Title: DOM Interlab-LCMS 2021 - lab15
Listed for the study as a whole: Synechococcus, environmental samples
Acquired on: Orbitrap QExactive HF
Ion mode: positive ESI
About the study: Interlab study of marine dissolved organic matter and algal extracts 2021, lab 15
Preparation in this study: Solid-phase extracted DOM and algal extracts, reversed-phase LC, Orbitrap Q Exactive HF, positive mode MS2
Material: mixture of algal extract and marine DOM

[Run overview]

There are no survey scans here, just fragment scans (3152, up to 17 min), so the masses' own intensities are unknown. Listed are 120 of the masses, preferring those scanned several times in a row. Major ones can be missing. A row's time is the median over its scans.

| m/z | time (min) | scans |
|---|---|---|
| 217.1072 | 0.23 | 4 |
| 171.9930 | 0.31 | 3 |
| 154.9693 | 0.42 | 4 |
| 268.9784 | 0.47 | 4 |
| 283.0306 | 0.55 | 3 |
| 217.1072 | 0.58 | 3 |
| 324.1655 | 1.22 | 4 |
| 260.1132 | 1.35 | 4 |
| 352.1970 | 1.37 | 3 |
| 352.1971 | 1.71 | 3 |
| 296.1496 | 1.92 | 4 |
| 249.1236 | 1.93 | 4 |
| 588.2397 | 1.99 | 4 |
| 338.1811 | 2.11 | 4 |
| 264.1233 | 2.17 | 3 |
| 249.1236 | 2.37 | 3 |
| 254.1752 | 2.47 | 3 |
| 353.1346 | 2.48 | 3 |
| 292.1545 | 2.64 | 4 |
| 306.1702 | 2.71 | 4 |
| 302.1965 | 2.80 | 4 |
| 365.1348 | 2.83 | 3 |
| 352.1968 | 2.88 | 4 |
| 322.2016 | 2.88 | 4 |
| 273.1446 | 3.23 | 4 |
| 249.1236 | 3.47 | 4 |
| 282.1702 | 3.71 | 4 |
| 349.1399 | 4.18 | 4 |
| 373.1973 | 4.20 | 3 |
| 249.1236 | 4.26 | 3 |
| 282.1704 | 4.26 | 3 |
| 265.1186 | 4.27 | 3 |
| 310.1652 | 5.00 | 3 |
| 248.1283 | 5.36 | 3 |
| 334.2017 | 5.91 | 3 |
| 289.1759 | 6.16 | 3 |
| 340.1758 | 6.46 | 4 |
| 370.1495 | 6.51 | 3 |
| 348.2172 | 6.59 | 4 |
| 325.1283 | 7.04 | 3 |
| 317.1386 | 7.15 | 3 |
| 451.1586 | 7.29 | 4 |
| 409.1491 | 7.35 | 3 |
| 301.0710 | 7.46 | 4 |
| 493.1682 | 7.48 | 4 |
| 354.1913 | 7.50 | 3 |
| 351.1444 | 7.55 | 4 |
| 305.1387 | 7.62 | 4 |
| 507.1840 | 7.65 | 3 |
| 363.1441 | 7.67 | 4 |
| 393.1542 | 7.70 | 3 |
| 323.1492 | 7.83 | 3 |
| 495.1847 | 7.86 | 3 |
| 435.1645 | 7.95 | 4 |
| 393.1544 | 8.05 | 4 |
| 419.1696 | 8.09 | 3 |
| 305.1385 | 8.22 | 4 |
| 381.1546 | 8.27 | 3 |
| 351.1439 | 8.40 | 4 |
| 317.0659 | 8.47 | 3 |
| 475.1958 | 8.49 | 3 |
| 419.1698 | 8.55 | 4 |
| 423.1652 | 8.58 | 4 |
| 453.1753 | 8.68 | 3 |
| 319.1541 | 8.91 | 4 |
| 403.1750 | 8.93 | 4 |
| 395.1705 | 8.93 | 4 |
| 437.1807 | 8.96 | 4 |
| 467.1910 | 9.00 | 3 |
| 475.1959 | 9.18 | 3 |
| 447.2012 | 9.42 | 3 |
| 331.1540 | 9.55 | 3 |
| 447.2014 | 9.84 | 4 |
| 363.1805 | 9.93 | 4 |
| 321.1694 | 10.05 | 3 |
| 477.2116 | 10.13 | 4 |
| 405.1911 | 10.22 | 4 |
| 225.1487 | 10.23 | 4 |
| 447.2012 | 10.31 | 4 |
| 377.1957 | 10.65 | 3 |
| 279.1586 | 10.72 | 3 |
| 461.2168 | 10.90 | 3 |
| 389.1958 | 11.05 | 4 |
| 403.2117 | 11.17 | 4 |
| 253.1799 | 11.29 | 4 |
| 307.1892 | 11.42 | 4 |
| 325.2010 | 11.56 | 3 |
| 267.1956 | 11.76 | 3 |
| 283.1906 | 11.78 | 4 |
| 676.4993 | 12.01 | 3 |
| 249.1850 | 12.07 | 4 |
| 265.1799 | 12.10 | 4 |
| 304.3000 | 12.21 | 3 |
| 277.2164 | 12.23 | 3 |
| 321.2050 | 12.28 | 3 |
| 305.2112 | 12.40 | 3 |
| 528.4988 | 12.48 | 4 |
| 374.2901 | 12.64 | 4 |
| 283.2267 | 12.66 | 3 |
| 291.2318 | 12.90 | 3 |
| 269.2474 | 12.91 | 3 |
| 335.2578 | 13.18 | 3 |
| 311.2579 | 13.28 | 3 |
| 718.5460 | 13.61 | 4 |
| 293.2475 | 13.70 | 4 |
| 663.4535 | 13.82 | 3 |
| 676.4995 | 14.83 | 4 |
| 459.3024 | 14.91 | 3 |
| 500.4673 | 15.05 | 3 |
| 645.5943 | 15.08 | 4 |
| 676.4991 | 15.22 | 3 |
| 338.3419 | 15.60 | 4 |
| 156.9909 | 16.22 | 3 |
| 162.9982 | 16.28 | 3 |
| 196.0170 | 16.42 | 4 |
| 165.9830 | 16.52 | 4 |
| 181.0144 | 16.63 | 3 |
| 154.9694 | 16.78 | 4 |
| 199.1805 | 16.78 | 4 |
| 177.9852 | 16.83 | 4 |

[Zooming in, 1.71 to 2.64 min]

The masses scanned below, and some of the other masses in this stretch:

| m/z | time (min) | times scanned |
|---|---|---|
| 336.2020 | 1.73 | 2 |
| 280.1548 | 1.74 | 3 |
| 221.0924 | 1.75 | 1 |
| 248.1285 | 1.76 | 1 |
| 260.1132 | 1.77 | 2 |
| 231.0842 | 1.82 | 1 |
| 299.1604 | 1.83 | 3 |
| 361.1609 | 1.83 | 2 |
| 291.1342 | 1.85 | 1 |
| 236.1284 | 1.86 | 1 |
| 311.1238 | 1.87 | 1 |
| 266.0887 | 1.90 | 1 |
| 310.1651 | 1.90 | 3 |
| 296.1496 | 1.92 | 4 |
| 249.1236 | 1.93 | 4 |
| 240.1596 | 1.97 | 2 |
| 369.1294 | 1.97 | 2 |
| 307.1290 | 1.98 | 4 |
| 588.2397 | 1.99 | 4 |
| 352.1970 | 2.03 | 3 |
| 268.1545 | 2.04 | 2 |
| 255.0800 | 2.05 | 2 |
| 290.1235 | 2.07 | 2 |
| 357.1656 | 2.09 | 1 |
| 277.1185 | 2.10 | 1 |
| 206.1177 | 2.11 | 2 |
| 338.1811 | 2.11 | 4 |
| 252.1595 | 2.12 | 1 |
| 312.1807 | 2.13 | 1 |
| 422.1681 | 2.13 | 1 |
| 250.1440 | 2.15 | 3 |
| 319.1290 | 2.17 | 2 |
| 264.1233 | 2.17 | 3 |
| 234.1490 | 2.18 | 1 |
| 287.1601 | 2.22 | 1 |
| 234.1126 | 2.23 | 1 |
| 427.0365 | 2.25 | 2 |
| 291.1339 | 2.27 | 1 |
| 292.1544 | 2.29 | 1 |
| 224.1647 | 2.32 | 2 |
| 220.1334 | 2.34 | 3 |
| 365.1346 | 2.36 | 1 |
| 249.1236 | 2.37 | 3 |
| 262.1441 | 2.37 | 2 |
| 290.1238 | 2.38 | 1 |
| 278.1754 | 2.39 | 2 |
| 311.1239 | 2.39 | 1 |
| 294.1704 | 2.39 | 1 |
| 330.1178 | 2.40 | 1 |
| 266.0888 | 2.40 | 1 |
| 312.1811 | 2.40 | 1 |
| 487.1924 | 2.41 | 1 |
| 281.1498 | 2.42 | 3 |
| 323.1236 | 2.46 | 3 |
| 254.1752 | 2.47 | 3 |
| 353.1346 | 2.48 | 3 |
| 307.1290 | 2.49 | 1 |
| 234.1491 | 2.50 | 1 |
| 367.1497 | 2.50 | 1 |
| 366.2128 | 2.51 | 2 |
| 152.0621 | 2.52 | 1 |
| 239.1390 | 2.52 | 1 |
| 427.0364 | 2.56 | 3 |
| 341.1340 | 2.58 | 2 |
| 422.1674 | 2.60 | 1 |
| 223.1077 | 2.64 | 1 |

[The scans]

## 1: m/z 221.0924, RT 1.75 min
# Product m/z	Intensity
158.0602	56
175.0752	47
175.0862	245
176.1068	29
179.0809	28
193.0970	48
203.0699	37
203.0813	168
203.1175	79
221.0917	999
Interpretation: Likely formula C11H12N2O3 ([M+H]+, ion C11H13N2O3+).
Peaks: 158.0602 C10H8NO+ (CH5NO2 lost); 175.0862 C10H11N2O+ (CH2O2 lost); 193.0970 C10H13N2O2+ (CO lost); 203.0813 C11H11N2O2+ (H2O lost); 221.0917 precursor

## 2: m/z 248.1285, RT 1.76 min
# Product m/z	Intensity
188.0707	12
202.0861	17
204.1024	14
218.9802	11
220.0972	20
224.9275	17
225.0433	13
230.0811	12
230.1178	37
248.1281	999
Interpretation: Ion formula C14H18NO3+; adduct and structure open.
Peaks: 188.0707 C11H10NO2+ (C3H8O lost); 202.0861 C12H12NO2+ (C2H6O lost); 204.1024 C12H14NO2+ (C2H4O lost); 220.0972 C12H14NO3+ (C2H4 lost); 230.1178 C14H16NO2+ (H2O lost); 248.1281 precursor

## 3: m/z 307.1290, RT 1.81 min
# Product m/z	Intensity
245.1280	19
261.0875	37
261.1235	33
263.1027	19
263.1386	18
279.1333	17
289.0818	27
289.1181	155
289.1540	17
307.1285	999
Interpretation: Ion formula C15H19N2O5+; adduct and structure open.
Peaks: 261.0875 C13H13N2O4+ (C2H6O lost); 261.1235 C14H17N2O3+ (CH2O2 lost); 263.1027 C13H15N2O4+ (C2H4O lost); 289.1181 C15H17N2O4+ (H2O lost); 307.1285 precursor

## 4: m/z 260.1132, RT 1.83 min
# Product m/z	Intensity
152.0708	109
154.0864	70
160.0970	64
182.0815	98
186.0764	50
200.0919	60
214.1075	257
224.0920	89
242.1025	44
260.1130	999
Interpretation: Likely formula C11H17NO6 ([M+H]+, ion C11H18NO6+).
Peaks: 152.0708 C8H10NO2+; 154.0864 C8H12NO2+; 160.0970 C7H14NO3+; 182.0815 C9H12NO3+ (C2H6O3 lost); 186.0764 C8H12NO4+ (C3H6O2 lost); 200.0919 C9H14NO4+ (C2H4O2 lost); 214.1075 C10H16NO4+ (CH2O2 lost); 224.0920 C11H14NO4+ (2 H2O lost); 242.1025 C11H16NO5+ (H2O lost); 260.1130 precursor

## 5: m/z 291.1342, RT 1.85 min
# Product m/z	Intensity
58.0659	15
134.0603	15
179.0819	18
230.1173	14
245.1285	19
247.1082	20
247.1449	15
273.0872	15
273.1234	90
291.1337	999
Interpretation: Ion formula C15H19N2O4+; adduct and structure open.
Peaks: 58.0659 C3H8N+; 134.0603 C8H8NO+; 179.0819 C9H11N2O2+; 230.1173 C14H16NO2+ (CH3NO2 lost); 245.1285 C14H17N2O2+ (CH2O2 lost); 247.1082 C13H15N2O3+ (C2H4O lost); 247.1449 C14H19N2O2+ (CO2 lost); 273.1234 C15H17N2O3+ (H2O lost); 291.1337 precursor
Structure candidates for C15H18N2O4 [M+H]+, most likely first: 0.06 bis(prop-2-enyl) 4,4-dicyanoheptanedioate, C=CCOC(=O)CCC(C#N)(C#N)CCC(=O)OCC=C; 0.05 Cn1c(CCCO)c(CO)c2c1C(=O)C=C(N1CC1)C2=O; 0.89 something else

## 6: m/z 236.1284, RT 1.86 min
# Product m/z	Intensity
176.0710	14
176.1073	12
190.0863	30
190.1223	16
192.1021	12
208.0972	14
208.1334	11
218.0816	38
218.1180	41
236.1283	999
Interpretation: Ion formula C13H18NO3+; adduct and structure open.
Peaks: 176.0710 C10H10NO2+ (C3H8O lost); 176.1073 C11H14NO+ (C2H4O2 lost); 190.0863 C11H12NO2+ (C2H6O lost); 190.1223 C12H16NO+ (CH2O2 lost); 192.1021 C11H14NO2+ (C2H4O lost); 208.0972 C11H14NO3+ (C2H4 lost); 208.1334 C12H18NO2+ (CO lost); 218.1180 C13H16NO2+ (H2O lost); 236.1283 precursor

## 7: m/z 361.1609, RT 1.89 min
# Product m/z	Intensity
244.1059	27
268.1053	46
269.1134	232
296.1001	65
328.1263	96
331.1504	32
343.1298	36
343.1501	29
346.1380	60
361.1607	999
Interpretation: Likely formula C15H24N2O8 ([M+H]+, ion C15H25N2O8+).
Peaks: 244.1059 C10H16N2O5+•; 268.1053 C12H16N2O5+•; 269.1134 C12H17N2O5+ (C3H8O3 lost); 331.1504 C14H23N2O7+ (CH2O lost); 343.1501 C15H23N2O7+ (H2O lost); 346.1380 C14H22N2O8+•; 361.1607 precursor

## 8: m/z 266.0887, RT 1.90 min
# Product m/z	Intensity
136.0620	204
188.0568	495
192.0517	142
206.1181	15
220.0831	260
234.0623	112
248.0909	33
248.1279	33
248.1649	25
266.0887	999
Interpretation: Likely formula C10H11N5O4 ([M+H]+, ion C10H12N5O4+). Likely class: Carboxylic acids and derivatives.
Peaks: 136.0620 C5H6N5+; 188.0568 C8H6N5O+ (C2H6O3 lost); 192.0517 C7H6N5O2+ (C3H6O2 lost); 220.0831 C9H10N5O2+ (CH2O2 lost); 234.0623 C9H8N5O3+ (CH4O lost); 266.0887 precursor
Structure candidates for C10H11N5O4 [M+H]+, most likely first: 0.10 COC(=O)CC(Nc1ncnc2nc[nH]c12)C(=O)O (in silico); 0.04 2-(7H-purin-6-ylamino)pentanedioic acid, O=C(O)CCC(Nc1ncnc2nc[nH]c12)C(=O)O; 0.86 something else

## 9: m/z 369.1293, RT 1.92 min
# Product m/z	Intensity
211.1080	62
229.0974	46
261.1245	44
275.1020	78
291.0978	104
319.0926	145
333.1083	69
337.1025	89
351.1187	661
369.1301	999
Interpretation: Likely formula C16H20N2O8 ([M+H]+, ion C16H21N2O8+).
Peaks: 211.1080 C10H15N2O3+; 229.0974 C13H13N2O2+; 261.1245 C14H17N2O3+; 291.0978 C14H15N2O5+ (C2H6O3 lost); 319.0926 C15H15N2O6+; 333.1083 C16H17N2O6+ (2 H2O lost); 351.1187 C16H19N2O7+ (H2O lost); 369.1301 precursor

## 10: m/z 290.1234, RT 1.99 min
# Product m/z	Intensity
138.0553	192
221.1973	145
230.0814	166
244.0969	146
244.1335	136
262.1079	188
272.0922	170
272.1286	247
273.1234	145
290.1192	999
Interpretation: Fragments with one fitting formula: 138.0553 C7H8NO2+.

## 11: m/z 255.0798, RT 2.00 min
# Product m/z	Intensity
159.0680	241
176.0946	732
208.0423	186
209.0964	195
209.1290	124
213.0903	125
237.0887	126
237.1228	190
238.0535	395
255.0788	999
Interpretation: Ion formula C11H15N2O3S+; adduct and structure open.
Peaks: 159.0680 C10H9NO+•; 176.0946 C10H12N2O+•; 208.0423 C10H10NO2S+ (CH5NO lost); 238.0535 C11H12NO3S+ (NH3 lost); 255.0788 precursor

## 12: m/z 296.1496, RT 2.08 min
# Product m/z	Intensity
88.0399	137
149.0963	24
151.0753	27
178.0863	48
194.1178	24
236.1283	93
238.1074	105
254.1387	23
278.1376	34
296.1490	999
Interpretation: Likely formula C15H21NO5 ([M+H]+, ion C15H22NO5+).
Peaks: 88.0399 C3H6NO2+; 149.0963 C10H13O+; 151.0753 C9H11O2+; 178.0863 C10H12NO2+; 194.1178 C11H16NO2+; 236.1283 C13H18NO3+ (C2H4O2 lost); 238.1074 C12H16NO4+ (C3H6O lost); 254.1387 C13H20NO4+ (C2H2O lost); 296.1490 precursor

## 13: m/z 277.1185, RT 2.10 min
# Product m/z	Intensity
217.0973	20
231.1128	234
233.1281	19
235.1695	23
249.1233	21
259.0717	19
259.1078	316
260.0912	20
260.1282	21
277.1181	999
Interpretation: Ion formula C14H17N2O4+; adduct and structure open.
Peaks: 217.0973 C12H13N2O2+ (C2H4O2 lost); 231.1128 C13H15N2O2+ (CH2O2 lost); 249.1233 C13H17N2O3+ (CO lost); 259.1078 C14H15N2O3+ (H2O lost); 277.1181 precursor

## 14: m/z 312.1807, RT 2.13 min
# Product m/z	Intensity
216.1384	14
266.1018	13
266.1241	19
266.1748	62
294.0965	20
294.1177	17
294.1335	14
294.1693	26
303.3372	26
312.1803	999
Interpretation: Best ion formula, uncertain: C16H26NO5+.

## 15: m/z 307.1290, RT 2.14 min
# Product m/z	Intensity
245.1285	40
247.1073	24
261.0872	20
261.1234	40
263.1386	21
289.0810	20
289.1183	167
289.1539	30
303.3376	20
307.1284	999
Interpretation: Ion formula C15H19N2O5+; adduct and structure open.
Peaks: 245.1285 C14H17N2O2+ (CH2O3 lost); 261.0872 C13H13N2O4+ (C2H6O lost); 261.1234 C14H17N2O3+ (CH2O2 lost); 289.1183 C15H17N2O4+ (H2O lost); 307.1284 precursor

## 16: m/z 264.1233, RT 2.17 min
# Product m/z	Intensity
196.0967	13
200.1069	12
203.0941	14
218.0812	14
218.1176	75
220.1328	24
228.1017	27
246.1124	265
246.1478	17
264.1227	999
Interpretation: Likely formula C14H17NO4 ([M+H]+, ion C14H18NO4+).
Peaks: 196.0967 C10H14NO3+ (C4H4O lost); 200.1069 C13H14NO+ (CH2O2 + H2O lost); 218.0812 C12H12NO3+ (C2H6O lost); 218.1176 C13H16NO2+ (CH2O2 lost); 220.1328 C13H18NO2+ (CO2 lost); 228.1017 C14H14NO2+ (2 H2O lost); 246.1124 C14H16NO3+ (H2O lost); 264.1227 precursor

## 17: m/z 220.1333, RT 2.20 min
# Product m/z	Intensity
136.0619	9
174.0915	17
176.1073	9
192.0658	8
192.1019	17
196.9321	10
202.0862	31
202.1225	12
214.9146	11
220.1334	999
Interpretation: Ion formula C13H18NO2+; adduct and structure open.
Peaks: 174.0915 C11H12NO+ (C2H6O lost); 176.1073 C11H14NO+ (C2H4O lost); 192.1019 C11H14NO2+ (C2H4 lost); 202.1225 C13H16NO+ (H2O lost); 220.1334 precursor

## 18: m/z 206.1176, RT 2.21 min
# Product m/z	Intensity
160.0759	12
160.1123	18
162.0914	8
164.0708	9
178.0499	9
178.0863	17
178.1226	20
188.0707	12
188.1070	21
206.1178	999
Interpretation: Ion formula C12H16NO2+; adduct and structure open.
Peaks: 160.0759 C10H10NO+ (C2H6O lost); 160.1123 C11H14N+ (CH2O2 lost); 162.0914 C10H12NO+ (C2H4O lost); 164.0708 C9H10NO2+ (C3H6 lost); 178.0863 C10H12NO2+ (C2H4 lost); 178.1226 C11H16NO+ (CO lost); 188.1070 C12H14NO+ (H2O lost); 206.1178 precursor

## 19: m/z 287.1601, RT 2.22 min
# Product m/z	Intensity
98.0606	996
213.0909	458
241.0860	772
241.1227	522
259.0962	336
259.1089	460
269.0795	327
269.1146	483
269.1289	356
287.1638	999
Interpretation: Best ion formula, uncertain: C13H23N2O5+. A better scan would help confirm this.

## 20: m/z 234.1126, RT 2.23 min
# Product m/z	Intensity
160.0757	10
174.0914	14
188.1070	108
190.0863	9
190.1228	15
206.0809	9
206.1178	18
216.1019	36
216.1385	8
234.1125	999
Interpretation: Ion formula C13H16NO3+; adduct and structure open.
Peaks: 160.0757 C10H10NO+ (C3H6O2 lost); 174.0914 C11H12NO+ (C2H4O2 lost); 188.1070 C12H14NO+ (CH2O2 lost); 190.0863 C11H12NO2+ (C2H4O lost); 190.1228 C12H16NO+ (CO2 lost); 206.0809 C11H12NO3+ (C2H4 lost); 206.1178 C12H16NO2+ (CO lost); 216.1019 C13H14NO2+ (H2O lost); 234.1125 precursor

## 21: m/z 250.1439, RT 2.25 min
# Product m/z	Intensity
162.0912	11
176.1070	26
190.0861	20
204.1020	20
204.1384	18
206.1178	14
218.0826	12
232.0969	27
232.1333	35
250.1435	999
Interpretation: Ion formula C14H20NO3+; adduct and structure open.
Peaks: 162.0912 C10H12NO+ (C4H8O2 lost); 176.1070 C11H14NO+ (C3H6O2 lost); 190.0861 C11H12NO2+ (C3H8O lost); 204.1020 C12H14NO2+ (C2H6O lost); 204.1384 C13H18NO+ (CH2O2 lost); 206.1178 C12H16NO2+ (C2H4O lost); 232.1333 C14H18NO2+ (H2O lost); 250.1435 precursor

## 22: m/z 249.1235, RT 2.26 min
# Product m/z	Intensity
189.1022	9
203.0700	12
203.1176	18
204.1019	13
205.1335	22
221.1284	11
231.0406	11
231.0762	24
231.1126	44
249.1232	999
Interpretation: Ion formula C13H17N2O3+; adduct and structure open.
Peaks: 189.1022 C11H13N2O+ (C2H4O2 lost); 203.0700 C12H11O3+ (CH6N2 lost); 203.1176 C12H15N2O+ (CH2O2 lost); 204.1019 C12H14NO2+ (CH3NO lost); 205.1335 C12H17N2O+ (CO2 lost); 221.1284 C12H17N2O2+ (CO lost); 231.1126 C13H15N2O2+ (H2O lost); 249.1232 precursor

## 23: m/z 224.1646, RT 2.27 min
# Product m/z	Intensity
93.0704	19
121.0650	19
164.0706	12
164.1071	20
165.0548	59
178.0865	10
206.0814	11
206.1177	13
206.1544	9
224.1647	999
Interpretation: Best ion formula, uncertain: C13H22NO2+. The call may need more than this one scan.

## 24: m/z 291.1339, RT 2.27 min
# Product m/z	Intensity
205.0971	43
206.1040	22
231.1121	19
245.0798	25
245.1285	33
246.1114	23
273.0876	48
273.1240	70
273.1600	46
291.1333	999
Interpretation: Best ion formula, uncertain: C15H19N2O4+.

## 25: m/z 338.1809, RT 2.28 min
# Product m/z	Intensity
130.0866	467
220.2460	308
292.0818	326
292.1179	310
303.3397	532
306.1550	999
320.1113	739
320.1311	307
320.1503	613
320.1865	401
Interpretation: Best ion formula, uncertain: C14H28NO8+. The call may need more than this one scan.

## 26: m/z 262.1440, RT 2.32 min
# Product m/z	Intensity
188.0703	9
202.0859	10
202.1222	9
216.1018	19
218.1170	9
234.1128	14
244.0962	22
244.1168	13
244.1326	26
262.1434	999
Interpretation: Ion formula C15H20NO3+; adduct and structure open.
Peaks: 188.0703 C11H10NO2+ (C4H10O lost); 202.0859 C12H12NO2+ (C3H8O lost); 202.1222 C13H16NO+ (C2H4O2 lost); 216.1018 C13H14NO2+ (C2H6O lost); 234.1128 C13H16NO3+ (C2H4 lost); 262.1434 precursor

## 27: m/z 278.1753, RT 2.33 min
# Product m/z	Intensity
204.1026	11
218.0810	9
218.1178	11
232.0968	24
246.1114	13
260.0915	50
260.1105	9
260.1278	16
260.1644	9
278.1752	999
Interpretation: Best ion formula, uncertain: C16H24NO3+. The call may need more than this one scan.

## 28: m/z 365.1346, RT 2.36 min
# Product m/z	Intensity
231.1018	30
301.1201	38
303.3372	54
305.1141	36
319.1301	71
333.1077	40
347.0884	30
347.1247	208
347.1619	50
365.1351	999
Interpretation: Best ion formula, uncertain: C17H21N2O7+.
Peaks: 231.1018 C14H15O3+; 301.1201 C16H17N2O4+ (CH2O2 + H2O lost); 305.1141 C15H17N2O5+ (C2H4O2 lost); 319.1301 C16H19N2O5+ (CH2O2 lost); 347.1247 C17H19N2O6+ (H2O lost); 365.1351 precursor

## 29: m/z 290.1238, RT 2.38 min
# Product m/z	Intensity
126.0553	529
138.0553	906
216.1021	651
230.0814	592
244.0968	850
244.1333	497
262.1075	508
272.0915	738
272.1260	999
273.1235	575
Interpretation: Fragments with one fitting formula: 138.0553 C7H8NO2+, 126.0553 C6H8NO2+.

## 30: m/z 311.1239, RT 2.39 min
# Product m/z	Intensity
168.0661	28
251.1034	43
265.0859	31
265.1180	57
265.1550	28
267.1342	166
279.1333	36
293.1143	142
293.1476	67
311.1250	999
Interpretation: Likely formula C14H18N2O6 ([M+H]+, ion C14H19N2O6+).
Peaks: 168.0661 C8H10NO3+; 251.1034 C12H15N2O4+ (C2H4O2 lost); 267.1342 C13H19N2O4+ (CO2 lost); 293.1143 C14H17N2O5+ (H2O lost); 311.1250 precursor
Structure candidates for C14H18N2O6 [M+H]+, most likely first: 0.05 Valine-betaxanthin, CC(C)C(N=CC=C1C=C(C(=O)O)NC(C(=O)O)C1)C(=O)O; 0.05 O=C(O)CCCCNC=CC1=CC(C(=O)O)=NC(C(=O)O)C1 (in silico); 0.90 something else

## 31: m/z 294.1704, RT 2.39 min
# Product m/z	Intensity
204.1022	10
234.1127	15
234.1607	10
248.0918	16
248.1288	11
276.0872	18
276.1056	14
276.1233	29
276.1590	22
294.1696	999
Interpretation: Best ion formula, uncertain: C16H24NO4+.
Peaks: 204.1022 C12H14NO2+ (C4H10O2 lost); 234.1127 C13H16NO3+ (C3H8O lost); 248.1288 C14H18NO3+ (C2H6O lost); 294.1696 precursor

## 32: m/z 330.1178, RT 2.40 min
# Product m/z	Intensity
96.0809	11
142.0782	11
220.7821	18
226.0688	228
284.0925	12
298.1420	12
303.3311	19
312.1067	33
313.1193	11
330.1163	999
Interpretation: Ranked ion formulas (unconfirmed): C14H20NO8+, score 0.23.

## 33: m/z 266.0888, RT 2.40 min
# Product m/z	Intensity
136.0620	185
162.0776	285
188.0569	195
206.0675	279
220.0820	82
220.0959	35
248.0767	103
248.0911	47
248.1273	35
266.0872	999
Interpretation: Precursor loses C2H4O2 to 206.0675. Ranked ion formulas (unconfirmed): C10H12N5O4+, score 0.89. The first would be C10H11N5O4 as [M+H]+. Assuming C10H12N5O4+: fragment formulas: 206.0675 C8H8N5O2+, 188.0569 C8H6N5O+, 162.0776 C7H8N5+, 136.0620 C5H6N5+.

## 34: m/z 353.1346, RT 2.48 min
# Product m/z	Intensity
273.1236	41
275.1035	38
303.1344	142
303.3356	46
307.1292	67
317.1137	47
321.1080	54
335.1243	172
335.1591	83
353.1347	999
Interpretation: Best ion formula, uncertain: C16H21N2O7+.
Peaks: 273.1236 C15H17N2O3+ (CH4O4 lost); 275.1035 C14H15N2O4+ (C2H6O3 lost); 307.1292 C15H19N2O5+ (CH2O2 lost); 317.1137 C16H17N2O5+ (2 H2O lost); 335.1243 C16H19N2O6+ (H2O lost); 353.1347 precursor
Structure candidates for C16H20N2O7 [M+H]+, most likely first: 0.24 cotinine-glucuronide, CN1C(=O)CCC1c1ccc[n+](C2OC(C(=O)[O-])C(O)C(O)C2O)c1; 0.05 O=C(O)C1=NC(C(=O)O)CC(C=CN2CCCC2C(=O)OCCO)=C1 (in silico); 0.71 something else

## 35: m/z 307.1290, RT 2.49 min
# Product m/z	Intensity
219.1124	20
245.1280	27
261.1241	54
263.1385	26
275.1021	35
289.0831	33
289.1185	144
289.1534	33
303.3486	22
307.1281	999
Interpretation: Ion formula C15H19N2O5+; adduct and structure open.

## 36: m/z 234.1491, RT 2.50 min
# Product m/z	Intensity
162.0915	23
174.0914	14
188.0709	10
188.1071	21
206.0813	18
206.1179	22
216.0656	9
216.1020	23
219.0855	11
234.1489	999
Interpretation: Ion formula C14H20NO2+; adduct and structure open.
Peaks: 162.0915 C10H12NO+ (C4H8O lost); 174.0914 C11H12NO+ (C3H8O lost); 188.1071 C12H14NO+ (C2H6O lost); 206.1179 C12H16NO2+ (C2H4 lost); 234.1489 precursor

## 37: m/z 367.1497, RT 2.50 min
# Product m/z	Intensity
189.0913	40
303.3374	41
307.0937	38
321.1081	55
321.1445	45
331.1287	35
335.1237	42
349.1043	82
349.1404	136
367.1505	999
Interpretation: Best ion formula, uncertain: C17H23N2O7+.
Peaks: 189.0913 C12H13O2+; 307.0937 C14H15N2O6+ (C3H8O lost); 321.1081 C15H17N2O6+ (C2H6O lost); 321.1445 C16H21N2O5+ (CH2O2 lost); 335.1237 C16H19N2O6+ (CH4O lost); 349.1404 C17H21N2O6+ (H2O lost); 367.1505 precursor

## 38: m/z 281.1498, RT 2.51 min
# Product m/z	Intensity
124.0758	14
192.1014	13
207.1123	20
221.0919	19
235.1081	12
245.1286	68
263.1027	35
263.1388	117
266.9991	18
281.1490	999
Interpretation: Ion formula C14H21N2O4+; adduct and structure open.
Peaks: 124.0758 C7H10NO+; 221.0919 C11H13N2O3+ (C3H8O lost); 235.1081 C12H15N2O3+ (C2H6O lost); 245.1286 C14H17N2O2+ (2 H2O lost); 263.1388 C14H19N2O3+ (H2O lost); 281.1490 precursor

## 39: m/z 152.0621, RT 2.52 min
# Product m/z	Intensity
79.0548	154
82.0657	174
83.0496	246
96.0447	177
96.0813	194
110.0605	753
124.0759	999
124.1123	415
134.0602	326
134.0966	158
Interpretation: Unassigned.

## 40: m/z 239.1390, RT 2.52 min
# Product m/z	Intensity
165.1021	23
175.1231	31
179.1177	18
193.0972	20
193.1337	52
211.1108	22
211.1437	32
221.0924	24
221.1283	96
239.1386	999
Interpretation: Ion formula C12H19N2O3+; adduct and structure open.
Peaks: 165.1021 C9H13N2O+ (C3H6O2 lost); 175.1231 C11H15N2+ (CH2O2 + H2O lost); 179.1177 C10H15N2O+ (C2H4O2 lost); 193.0972 C10H13N2O2+ (C2H6O lost); 193.1337 C11H17N2O+ (CH2O2 lost); 221.1283 C12H17N2O2+ (H2O lost); 239.1386 precursor

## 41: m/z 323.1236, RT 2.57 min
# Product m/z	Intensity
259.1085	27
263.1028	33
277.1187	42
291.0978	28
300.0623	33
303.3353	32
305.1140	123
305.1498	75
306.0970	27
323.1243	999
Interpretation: Ion formula C15H19N2O6+; adduct and structure open.
Peaks: 259.1085 C14H15N2O3+ (CH2O2 + H2O lost); 263.1028 C13H15N2O4+ (C2H4O2 lost); 277.1187 C14H17N2O4+ (CH2O2 lost); 291.0978 C14H15N2O5+ (CH4O lost); 305.1140 C15H17N2O5+ (H2O lost); 323.1243 precursor

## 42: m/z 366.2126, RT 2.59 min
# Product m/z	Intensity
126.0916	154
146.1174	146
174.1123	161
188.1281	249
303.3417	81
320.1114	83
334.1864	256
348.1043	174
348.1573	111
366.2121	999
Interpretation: Best ion formula, uncertain: C16H32NO8+.
Peaks: 126.0916 C7H12NO+; 146.1174 C7H16NO2+; 174.1123 C8H16NO3+; 188.1281 C9H18NO3+; 334.1864 C15H28NO7+ (CH4O lost); 366.2121 precursor

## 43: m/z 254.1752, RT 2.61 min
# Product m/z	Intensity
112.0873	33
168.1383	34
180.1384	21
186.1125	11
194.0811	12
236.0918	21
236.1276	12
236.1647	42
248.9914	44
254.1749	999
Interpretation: Best ion formula, uncertain: C14H24NO3+. The call may need more than this one scan.

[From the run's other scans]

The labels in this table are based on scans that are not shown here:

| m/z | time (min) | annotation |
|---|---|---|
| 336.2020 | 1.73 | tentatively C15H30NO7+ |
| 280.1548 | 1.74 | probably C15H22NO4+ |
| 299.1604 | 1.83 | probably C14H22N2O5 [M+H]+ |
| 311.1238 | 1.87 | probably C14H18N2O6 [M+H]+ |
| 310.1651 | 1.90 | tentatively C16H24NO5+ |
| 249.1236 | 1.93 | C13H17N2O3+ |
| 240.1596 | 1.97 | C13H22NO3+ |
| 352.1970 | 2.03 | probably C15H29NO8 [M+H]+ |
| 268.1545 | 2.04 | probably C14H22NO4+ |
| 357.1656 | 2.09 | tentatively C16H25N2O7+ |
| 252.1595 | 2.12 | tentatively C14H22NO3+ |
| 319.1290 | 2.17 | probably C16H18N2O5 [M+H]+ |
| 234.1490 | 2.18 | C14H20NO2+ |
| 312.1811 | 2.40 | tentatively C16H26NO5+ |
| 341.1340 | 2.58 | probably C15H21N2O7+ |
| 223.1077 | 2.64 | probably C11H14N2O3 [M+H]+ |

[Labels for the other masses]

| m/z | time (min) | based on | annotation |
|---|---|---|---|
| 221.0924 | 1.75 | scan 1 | probably C11H12N2O3 [M+H]+ |
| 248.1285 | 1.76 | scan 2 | C14H18NO3+ |
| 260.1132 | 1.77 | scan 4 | probably C11H17NO6 [M+H]+ |
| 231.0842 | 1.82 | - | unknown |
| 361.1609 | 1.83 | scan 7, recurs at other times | probably C15H24N2O8 [M+H]+ (perhaps background, or a peak's tail) |
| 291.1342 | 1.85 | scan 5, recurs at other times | C15H19N2O4+ (perhaps background, or a peak's tail) |
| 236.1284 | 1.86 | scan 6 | C13H18NO3+ |
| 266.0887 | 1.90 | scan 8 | probably C10H11N5O4 [M+H]+ |
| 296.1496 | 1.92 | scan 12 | probably C15H21NO5 [M+H]+ |
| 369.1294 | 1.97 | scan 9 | probably C16H20N2O8 [M+H]+ |
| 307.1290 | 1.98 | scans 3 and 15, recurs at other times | C15H19N2O5+ (perhaps background, or a peak's tail) |
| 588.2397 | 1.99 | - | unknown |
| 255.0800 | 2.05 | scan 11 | C11H15N2O3S+ |
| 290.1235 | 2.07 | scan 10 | unknown |
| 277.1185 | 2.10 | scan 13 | C14H17N2O4+ |
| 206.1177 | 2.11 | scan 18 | C12H16NO2+ |
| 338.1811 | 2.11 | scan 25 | tentatively C14H28NO8+ |
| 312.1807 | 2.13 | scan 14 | tentatively C16H26NO5+ |
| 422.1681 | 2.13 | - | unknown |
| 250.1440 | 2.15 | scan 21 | C14H20NO3+ |
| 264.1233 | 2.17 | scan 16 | probably C14H17NO4 [M+H]+ |
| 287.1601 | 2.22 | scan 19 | tentatively C13H23N2O5+ |
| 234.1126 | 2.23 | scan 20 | C13H16NO3+ |
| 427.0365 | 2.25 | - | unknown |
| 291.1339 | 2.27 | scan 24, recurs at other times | tentatively C15H19N2O4+ (perhaps background, or a peak's tail) |
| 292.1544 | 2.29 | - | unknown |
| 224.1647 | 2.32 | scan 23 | tentatively C13H22NO2+ |
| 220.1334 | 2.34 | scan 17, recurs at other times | C13H18NO2+ (perhaps background, or a peak's tail) |
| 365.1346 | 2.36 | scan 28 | tentatively C17H21N2O7+ |
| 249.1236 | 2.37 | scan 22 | C13H17N2O3+ |
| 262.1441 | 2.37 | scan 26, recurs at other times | C15H20NO3+ (perhaps background, or a peak's tail) |
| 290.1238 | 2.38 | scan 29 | unknown |
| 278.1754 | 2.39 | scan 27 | tentatively C16H24NO3+ |
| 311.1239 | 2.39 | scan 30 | probably C14H18N2O6 [M+H]+ |
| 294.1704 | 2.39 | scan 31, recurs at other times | tentatively C16H24NO4+ (perhaps background, or a peak's tail) |
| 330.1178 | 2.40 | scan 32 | unknown |
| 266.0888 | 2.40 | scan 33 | unknown |
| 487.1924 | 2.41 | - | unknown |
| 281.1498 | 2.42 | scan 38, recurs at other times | C14H21N2O4+ (perhaps background, or a peak's tail) |
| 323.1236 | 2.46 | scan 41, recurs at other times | C15H19N2O6+ (perhaps background, or a peak's tail) |
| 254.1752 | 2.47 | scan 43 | tentatively C14H24NO3+ |
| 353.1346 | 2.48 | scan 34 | tentatively C16H21N2O7+ |
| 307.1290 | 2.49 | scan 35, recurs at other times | probably C15H19N2O5+ (perhaps background, or a peak's tail) |
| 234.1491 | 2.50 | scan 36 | C14H20NO2+ |
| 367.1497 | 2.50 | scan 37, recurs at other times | tentatively C17H23N2O7+ (perhaps background, or a peak's tail) |
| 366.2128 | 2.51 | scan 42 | tentatively C16H32NO8+ |
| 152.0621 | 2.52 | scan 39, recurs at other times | unknown (perhaps background, or a peak's tail) |
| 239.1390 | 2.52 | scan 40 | C12H19N2O3+ |
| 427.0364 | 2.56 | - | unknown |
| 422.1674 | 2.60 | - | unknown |